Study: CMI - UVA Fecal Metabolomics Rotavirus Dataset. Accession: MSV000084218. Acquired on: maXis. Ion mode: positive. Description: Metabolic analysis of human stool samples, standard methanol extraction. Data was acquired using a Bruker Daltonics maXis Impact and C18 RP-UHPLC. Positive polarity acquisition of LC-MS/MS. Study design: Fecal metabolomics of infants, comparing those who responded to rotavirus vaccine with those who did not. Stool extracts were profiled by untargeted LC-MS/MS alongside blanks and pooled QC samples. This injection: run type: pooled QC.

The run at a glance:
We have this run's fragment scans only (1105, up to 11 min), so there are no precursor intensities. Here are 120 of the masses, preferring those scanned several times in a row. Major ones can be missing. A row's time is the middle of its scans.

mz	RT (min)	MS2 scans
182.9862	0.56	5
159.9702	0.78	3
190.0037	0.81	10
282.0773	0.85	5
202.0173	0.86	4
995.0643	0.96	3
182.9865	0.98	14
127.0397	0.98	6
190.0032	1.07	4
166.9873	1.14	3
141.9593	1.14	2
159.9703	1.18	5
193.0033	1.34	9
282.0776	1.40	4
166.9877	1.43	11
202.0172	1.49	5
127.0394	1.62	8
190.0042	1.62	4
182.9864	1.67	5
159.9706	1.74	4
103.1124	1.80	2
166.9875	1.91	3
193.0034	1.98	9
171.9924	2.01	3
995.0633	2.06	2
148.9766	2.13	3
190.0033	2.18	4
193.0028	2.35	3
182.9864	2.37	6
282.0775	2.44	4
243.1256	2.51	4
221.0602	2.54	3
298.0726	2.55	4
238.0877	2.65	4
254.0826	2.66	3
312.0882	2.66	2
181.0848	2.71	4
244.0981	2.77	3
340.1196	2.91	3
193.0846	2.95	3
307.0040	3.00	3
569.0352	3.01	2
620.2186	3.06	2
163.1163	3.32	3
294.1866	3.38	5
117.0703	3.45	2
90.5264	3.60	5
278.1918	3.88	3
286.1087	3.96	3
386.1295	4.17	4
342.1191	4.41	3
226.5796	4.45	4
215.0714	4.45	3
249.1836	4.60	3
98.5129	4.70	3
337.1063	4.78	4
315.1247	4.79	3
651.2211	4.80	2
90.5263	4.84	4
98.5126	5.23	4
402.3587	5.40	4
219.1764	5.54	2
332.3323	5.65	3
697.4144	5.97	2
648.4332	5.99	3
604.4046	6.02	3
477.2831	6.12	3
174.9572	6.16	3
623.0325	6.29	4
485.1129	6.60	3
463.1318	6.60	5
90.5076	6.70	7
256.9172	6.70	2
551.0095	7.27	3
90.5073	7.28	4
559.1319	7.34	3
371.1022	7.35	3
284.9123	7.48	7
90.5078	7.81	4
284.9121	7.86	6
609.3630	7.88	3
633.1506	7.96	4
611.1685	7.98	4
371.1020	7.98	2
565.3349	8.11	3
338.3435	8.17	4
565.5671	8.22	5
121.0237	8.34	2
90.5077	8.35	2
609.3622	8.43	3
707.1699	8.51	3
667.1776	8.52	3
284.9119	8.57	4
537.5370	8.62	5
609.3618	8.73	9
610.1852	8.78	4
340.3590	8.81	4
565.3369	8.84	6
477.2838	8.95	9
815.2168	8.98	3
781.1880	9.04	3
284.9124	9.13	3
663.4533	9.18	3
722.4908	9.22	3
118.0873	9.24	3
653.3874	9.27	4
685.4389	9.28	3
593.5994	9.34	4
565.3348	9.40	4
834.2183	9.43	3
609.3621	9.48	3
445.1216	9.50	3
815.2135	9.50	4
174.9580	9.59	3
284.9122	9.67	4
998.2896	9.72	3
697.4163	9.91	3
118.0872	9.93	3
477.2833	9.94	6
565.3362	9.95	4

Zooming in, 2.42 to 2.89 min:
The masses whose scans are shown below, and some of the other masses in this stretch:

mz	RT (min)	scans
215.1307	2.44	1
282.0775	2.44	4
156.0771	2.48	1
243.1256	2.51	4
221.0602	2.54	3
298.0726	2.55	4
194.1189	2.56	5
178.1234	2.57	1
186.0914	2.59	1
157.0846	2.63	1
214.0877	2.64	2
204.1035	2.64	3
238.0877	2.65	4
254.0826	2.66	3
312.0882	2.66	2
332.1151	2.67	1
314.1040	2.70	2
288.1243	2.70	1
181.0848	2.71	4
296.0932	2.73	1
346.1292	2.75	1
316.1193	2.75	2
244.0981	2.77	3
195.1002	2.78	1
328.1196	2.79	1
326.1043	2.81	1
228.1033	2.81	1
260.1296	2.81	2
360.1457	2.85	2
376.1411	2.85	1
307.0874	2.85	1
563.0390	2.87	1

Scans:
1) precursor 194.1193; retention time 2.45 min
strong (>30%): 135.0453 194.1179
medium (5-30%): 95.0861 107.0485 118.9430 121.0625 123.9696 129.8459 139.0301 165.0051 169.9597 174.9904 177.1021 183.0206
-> The ion is C11H16NO2+. This scan alone may not settle the call.

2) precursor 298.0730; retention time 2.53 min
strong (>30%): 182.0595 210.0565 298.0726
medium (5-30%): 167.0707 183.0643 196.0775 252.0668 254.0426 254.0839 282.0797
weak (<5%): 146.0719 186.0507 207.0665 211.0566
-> Mass differences fit CO2 to 254.0839, CH2O2 to 252.0668. Formula: undetermined. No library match.

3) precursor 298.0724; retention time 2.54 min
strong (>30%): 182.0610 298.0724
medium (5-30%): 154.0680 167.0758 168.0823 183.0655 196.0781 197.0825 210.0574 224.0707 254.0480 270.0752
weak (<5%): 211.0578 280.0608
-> Mass differences fit H2O to 280.0608, C2H2O3 to 224.0707. Formula: undetermined. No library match.

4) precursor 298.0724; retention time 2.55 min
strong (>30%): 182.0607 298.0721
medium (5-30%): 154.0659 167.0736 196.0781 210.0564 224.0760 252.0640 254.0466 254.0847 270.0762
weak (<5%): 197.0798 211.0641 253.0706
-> Ion C16H12NO5+, likely [M+H]+ of C16H11NO5; structure open. Confidence 0.71.
Assigned peaks: 154.0659: C11H8N+ | 167.0736: C12H9N+• | 182.0607: C12H8NO+ | 210.0564: C13H8NO2+ (loss of C3H4O3) | 211.0641: C13H9NO2+• | 254.0466: C14H8NO4+ (loss of C2H4O) | 270.0762: C15H12NO4+ (loss of CO) | 298.0721: C16H12NO5+ (precursor)

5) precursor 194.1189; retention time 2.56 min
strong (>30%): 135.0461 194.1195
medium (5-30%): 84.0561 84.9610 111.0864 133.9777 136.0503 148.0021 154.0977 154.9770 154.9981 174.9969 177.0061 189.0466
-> The ion is C11H16NO2+. This scan alone may not settle the call.

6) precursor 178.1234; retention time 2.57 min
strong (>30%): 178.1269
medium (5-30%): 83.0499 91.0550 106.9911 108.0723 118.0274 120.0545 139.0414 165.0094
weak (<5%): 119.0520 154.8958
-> Formula: undetermined. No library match.

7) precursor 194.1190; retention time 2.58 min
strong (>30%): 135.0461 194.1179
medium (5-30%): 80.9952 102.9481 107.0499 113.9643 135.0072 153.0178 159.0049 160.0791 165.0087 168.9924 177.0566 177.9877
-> The ion is C11H16NO2+. This scan alone may not settle the call. Much of the strong signal is not assigned to this ion.

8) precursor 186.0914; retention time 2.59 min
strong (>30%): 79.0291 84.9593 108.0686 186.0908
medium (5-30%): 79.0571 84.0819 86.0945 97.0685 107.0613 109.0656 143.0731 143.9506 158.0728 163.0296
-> Formula: undetermined. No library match.

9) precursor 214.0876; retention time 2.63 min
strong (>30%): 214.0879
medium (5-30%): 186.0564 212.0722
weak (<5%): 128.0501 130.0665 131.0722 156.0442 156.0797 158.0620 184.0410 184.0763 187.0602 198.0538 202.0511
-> Best ion formula, uncertain: C13H12NO2+. The call may need more than this one scan.

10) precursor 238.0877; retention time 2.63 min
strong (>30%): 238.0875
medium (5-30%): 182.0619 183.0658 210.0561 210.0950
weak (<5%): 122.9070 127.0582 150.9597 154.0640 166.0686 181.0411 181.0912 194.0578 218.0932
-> Best ion formula, uncertain: C15H12NO2+. The call may need more than this one scan.

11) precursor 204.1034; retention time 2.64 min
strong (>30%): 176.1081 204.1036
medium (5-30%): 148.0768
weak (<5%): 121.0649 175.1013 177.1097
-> Ion C12H14NO2+, likely [M+H]+ of C12H13NO2; structure open. Confidence 0.83. Class: Indoles and derivatives.
Assigned peaks: 148.0768: C9H10NO+ (loss of C3H4O) | 176.1081: C11H14NO+ (loss of CO) | 204.1036: C12H14NO2+ (precursor)
Ranked candidates for C12H13NO2 [M+H]+: 1-ethyl-5-hydroxy-2-methylindole-3-carbaldehyde, CCn1c(C)c(C=O)c2cc(O)ccc21, p=0.37 | not listed, p=0.63

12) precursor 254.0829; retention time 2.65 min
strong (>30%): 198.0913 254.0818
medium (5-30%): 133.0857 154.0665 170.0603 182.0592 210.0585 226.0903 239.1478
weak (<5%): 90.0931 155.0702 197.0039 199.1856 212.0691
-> Best ion formula, uncertain: C15H12NO3+. Confidence 0.59.
Assigned peaks: 154.0665: C11H8N+ | 170.0603: C11H8NO+ (loss of C4H4O2) | 198.0913: C13H12NO+ (loss of C2O2) | 254.0818: C15H12NO3+ (precursor)

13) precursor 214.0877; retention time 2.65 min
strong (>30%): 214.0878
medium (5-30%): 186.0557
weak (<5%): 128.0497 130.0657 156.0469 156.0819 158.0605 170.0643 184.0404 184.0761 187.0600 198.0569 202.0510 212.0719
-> Ion C13H12NO2+, likely [M+H]+ of C13H11NO2; structure open. Confidence 0.72.
Assigned peaks: 128.0497: C9H6N+ (loss of C4H6O2) | 130.0657: C9H8N+ (loss of C4H4O2) | 156.0819: C11H10N+ (loss of C2H2O2) | 158.0605: C10H8NO+ (loss of C3H4O) | 184.0404: C11H6NO2+ (loss of C2H6) | 184.0761: C12H10NO+ (loss of CH2O) | 186.0557: C11H8NO2+ (loss of C2H4) | 214.0878: C13H12NO2+ (precursor)
Ranked candidates for C13H11NO2 [M+H]+: O=Cc1cc2cccc3c2n(c1=O)CCC3, p=0.32 | not listed, p=0.68

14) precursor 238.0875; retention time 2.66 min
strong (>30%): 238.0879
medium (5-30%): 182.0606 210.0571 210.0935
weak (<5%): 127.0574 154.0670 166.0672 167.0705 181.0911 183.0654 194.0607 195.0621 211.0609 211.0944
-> Mass differences fit CO to 210.0935, C2H4 to 210.0571. Candidate ion formulas, none certain: C12H13FNO3+ 0.36. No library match.

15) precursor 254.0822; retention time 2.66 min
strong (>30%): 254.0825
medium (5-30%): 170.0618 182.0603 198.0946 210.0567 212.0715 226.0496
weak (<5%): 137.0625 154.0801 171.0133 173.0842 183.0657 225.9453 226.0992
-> Best ion formula, uncertain: C15H12NO3+. This scan alone may not settle the call.

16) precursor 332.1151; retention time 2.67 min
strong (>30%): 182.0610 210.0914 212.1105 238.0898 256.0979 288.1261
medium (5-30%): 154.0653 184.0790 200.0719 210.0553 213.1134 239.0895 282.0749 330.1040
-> Mass differences fit CO2 to 288.1261, C5H8O4 to 200.0719. Candidate ion formulas, none certain: C12H23NNaO6S+ 0.22. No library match.

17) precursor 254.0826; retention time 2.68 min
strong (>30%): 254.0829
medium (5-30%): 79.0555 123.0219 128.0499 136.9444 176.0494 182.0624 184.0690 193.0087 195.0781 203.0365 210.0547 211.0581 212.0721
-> Best ion formula, uncertain: C15H12NO3+.

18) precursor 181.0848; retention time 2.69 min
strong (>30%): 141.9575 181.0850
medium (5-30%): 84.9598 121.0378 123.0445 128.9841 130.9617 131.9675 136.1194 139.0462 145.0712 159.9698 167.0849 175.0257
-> Best ion formula, uncertain: C8H14NaO3+. This ion alone may not settle the call.

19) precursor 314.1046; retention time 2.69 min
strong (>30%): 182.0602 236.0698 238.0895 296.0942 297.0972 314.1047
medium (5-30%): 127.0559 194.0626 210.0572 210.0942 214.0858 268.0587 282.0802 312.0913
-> Best ion formula, uncertain: C17H16NO5+. This scan alone may not settle the call. Confidence 0.72.
Assigned peaks: 182.0602: C12H8NO+ | 214.0858: C13H12NO2+ | 236.0698: C12H12O5+• | 296.0942: C17H14NO4+ (loss of H2O) | 314.1047: C17H16NO5+ (precursor)
Ranked candidates for C17H15NO5 [M+H]+: 1-amino-4-hydroxy-2-(2-methoxyethoxy)anthracene-9,10-dione, COCCOc1cc(O)c2c(c1N)C(=O)c1ccccc1C2=O, p=0.12 | CC(=O)Nc1ccccc1-c1cc2c(c(C(=O)O)c1)OCCO2, p=0.05 | not listed, p=0.83

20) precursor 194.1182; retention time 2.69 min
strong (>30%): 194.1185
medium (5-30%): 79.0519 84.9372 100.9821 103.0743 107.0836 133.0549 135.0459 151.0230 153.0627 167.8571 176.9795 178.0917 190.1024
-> Ion C11H16NO2+, likely [M+H]+ of C11H15NO2; structure open. Much of the strong signal is not assigned to this ion.

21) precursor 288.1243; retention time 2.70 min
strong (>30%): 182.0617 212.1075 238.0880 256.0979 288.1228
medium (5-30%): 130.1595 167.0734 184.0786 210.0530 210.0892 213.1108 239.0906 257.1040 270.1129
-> Ion C16H18NO4+, likely [M+H]+ of C16H17NO4; structure open. Confidence 0.86.
Assigned peaks: 167.0734: C12H9N+• | 210.0892: C11H14O4+• | 212.1075: C14H14NO+ (loss of C2H4O3) | 238.0880: C15H12NO2+ | 256.0979: C15H14NO3+ (loss of CH4O) | 270.1129: C16H16NO3+ (loss of H2O) | 288.1228: C16H18NO4+ (precursor)

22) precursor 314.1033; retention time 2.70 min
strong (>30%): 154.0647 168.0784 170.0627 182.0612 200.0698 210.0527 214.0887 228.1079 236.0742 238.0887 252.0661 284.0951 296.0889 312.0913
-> Mass differences fit C5H8O4 to 182.0612. Formula: undetermined. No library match.

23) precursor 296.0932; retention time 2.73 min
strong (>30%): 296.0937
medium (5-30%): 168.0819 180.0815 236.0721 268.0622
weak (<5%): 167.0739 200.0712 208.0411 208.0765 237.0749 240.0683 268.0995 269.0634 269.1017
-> Best ion formula, uncertain: C17H14NO4+. Confidence 0.70.
Assigned peaks: 167.0739: C12H9N+• | 168.0819: C12H10N+ | 180.0815: C13H10N+ | 200.0712: C12H10NO2+ (loss of C5H4O2) | 208.0765: C14H10NO+ (loss of C3H4O3) | 236.0721: C15H10NO2+ (loss of C2H4O2) | 268.0622: C15H10NO4+ (loss of C2H4) | 296.0937: C17H14NO4+ (precursor)

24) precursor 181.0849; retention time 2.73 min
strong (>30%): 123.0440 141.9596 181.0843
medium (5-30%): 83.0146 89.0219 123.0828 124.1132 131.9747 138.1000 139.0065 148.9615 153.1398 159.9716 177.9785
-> Formula: undetermined. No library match.

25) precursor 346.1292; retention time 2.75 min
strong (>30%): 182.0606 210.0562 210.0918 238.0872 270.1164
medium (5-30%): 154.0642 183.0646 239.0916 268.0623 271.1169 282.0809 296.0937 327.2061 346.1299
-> Ion C18H20NO6+, likely [M+H]+ of C18H19NO6; structure open. Confidence 0.89.
Assigned peaks: 182.0606: C12H8NO+ | 210.0562: C13H8NO2+ | 210.0918: C14H12NO+ | 238.0872: C15H12NO2+ | 268.0623: C15H10NO4+ | 296.0937: C17H14NO4+ | 346.1299: C18H20NO6+ (precursor)

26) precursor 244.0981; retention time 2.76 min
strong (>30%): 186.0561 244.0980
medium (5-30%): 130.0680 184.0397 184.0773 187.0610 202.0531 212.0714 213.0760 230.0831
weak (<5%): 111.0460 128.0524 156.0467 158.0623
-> Mass differences fit CH4O to 212.0714. Candidate ion formulas, none certain: C14H14NO3+ 0.83. If right, neutral C14H13NO3, [M+H]+. Under C14H14NO3+: assigned product ions: 230.0831 C13H12NO3+, 212.0714 C13H10NO2+, 186.0561 C11H8NO2+, 184.0397 C11H6NO2+. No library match.

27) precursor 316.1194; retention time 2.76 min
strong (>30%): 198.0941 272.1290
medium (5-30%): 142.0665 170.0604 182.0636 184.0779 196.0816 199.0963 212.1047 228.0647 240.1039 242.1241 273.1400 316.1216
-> Mass differences fit CO2 to 272.1290, C5H8O4 to 184.0779. Formula: undetermined. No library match.

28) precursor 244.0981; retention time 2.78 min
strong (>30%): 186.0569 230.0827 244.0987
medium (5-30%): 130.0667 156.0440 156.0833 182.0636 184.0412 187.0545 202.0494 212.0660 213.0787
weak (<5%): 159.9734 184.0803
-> Formula: undetermined. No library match.

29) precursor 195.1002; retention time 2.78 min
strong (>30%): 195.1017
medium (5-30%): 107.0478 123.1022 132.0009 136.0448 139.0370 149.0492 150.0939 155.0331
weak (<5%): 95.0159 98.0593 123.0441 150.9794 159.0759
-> Mass differences fit C4H8 to 139.0370. Formula: undetermined. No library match.

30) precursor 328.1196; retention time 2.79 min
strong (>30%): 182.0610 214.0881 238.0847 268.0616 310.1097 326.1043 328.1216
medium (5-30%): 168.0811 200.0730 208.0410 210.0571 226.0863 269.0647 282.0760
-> Ion C18H18NO5+, likely [M+H]+ of C18H17NO5; structure open. Confidence 0.74.
Assigned peaks: 168.0811: C12H10N+ | 182.0610: C12H8NO+ | 226.0863: C14H12NO2+ | 238.0847: C12H14O5+• | 268.0616: C15H10NO4+ (loss of C3H8O) | 282.0760: C16H12NO4+ (loss of C2H6O) | 310.1097: C18H16NO4+ (loss of H2O) | 328.1216: C18H18NO5+ (precursor)

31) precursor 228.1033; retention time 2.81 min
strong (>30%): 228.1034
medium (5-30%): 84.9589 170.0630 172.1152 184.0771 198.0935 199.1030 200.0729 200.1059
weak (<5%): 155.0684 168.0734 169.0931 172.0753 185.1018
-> Mass differences fit C2H4 to 200.0729, CH2O to 198.0935. Formula: undetermined. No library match.

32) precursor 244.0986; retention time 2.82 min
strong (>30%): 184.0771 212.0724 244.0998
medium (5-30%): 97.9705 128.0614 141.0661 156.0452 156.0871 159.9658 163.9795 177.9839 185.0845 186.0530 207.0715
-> Mass differences fit CH4O to 212.0724, C2H4O2 to 184.0771. Formula: undetermined. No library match.

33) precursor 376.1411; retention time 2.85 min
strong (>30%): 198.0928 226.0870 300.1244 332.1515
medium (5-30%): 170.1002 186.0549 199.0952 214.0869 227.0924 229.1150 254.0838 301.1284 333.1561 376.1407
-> Ion C19H22NO7+, likely [M+H]+ of C19H21NO7; structure open. Confidence 0.88.
Assigned peaks: 186.0549: C11H8NO2+ | 198.0928: C13H12NO+ | 214.0869: C13H12NO2+ | 226.0870: C14H12NO2+ | 300.1244: C17H18NO4+ (loss of C2H4O3) | 332.1515: C18H22NO5+ (loss of CO2) | 376.1407: C19H22NO7+ (precursor)

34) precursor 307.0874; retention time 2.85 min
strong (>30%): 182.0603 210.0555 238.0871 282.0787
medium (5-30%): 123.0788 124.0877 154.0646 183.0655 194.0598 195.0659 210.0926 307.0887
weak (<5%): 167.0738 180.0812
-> Ion C13H15N4O3S+, likely [M+H]+ of C13H14N4O3S; structure open. This scan alone may not settle the call. Confidence 0.83.
Assigned peaks: 124.0877: C6H10N3+ | 282.0787: C11H14N4O3S+• | 307.0887: C13H15N4O3S+ (precursor)
Ranked candidates for C13H14N4O3S [M+H]+: Cc1cc(C)nc(NS(=O)(=O)c2ccc(NC=O)cc2)n1, p=0.15 | C=Nc1ccc(S(=O)(=O)Nc2nc(C)cc(C)n2)cc1O (in silico), p=0.07 | formylsulfamethin, Cc1cc(NS(=O)(=O)c2ccc(NC=O)cc2)nc(C)n1, p=0.06 | CC(=O)Nc1ccc(S(=O)(=O)Nc2nccc(C)n2)cc1, p=0.05 | not listed, p=0.67

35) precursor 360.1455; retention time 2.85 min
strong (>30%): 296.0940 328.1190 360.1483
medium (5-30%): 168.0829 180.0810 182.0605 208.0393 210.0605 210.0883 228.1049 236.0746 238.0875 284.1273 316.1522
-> Ion C19H22NO6+, likely [M+H]+ of C19H21NO6; structure open. Confidence 0.84.
Assigned peaks: 180.0810: C13H10N+ | 182.0605: C12H8NO+ | 238.0875: C15H12NO2+ | 284.1273: C17H18NO3+ (loss of C2H4O3) | 296.0940: C17H14NO4+ | 328.1190: C18H18NO5+ (loss of CH4O) | 360.1483: C19H22NO6+ (precursor)
Ranked candidates for C19H21NO6 [M+H]+: COC(=O)C1=C(C)NC(C)=C(C(=O)OC)C1c1ccc(C(=O)OC)cc1, p=0.38 | COCCCN1C(=O)C(=Cc2ccc3c(c2)OCO3)C(C(=O)OC)=C1C, p=0.05 | not listed, p=0.57

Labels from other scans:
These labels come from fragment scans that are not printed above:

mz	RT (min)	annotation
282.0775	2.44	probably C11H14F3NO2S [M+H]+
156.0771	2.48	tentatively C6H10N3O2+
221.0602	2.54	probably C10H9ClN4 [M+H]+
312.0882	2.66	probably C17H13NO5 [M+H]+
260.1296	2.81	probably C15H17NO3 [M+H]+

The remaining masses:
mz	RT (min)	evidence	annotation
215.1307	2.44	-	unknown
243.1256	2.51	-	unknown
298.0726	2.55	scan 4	probably C16H11NO5 [M+H]+
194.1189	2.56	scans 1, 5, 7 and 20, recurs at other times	probably C11H15NO2 [M+H]+ (the spectrum may be mixed) (perhaps background, or a peak's tail)
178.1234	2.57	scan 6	unknown
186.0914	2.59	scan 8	unknown
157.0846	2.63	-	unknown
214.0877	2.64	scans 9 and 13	probably C13H11NO2 [M+H]+
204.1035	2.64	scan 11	probably C12H13NO2 [M+H]+
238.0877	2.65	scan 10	tentatively C15H12NO2+
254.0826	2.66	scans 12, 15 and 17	tentatively C15H12NO3+
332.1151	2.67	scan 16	unknown
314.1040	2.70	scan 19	tentatively C17H16NO5+
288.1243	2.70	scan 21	probably C16H17NO4 [M+H]+
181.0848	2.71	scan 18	tentatively C8H14NaO3+
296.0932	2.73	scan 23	tentatively C17H14NO4+
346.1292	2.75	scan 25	probably C18H19NO6 [M+H]+
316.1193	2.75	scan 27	unknown
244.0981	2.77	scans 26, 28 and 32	unknown
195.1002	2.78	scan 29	unknown
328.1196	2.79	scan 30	probably C18H17NO5 [M+H]+
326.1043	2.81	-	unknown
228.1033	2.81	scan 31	unknown
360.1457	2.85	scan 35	probably C19H21NO6 [M+H]+
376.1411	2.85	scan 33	probably C19H21NO7 [M+H]+
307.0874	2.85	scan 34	probably C13H14N4O3S [M+H]+
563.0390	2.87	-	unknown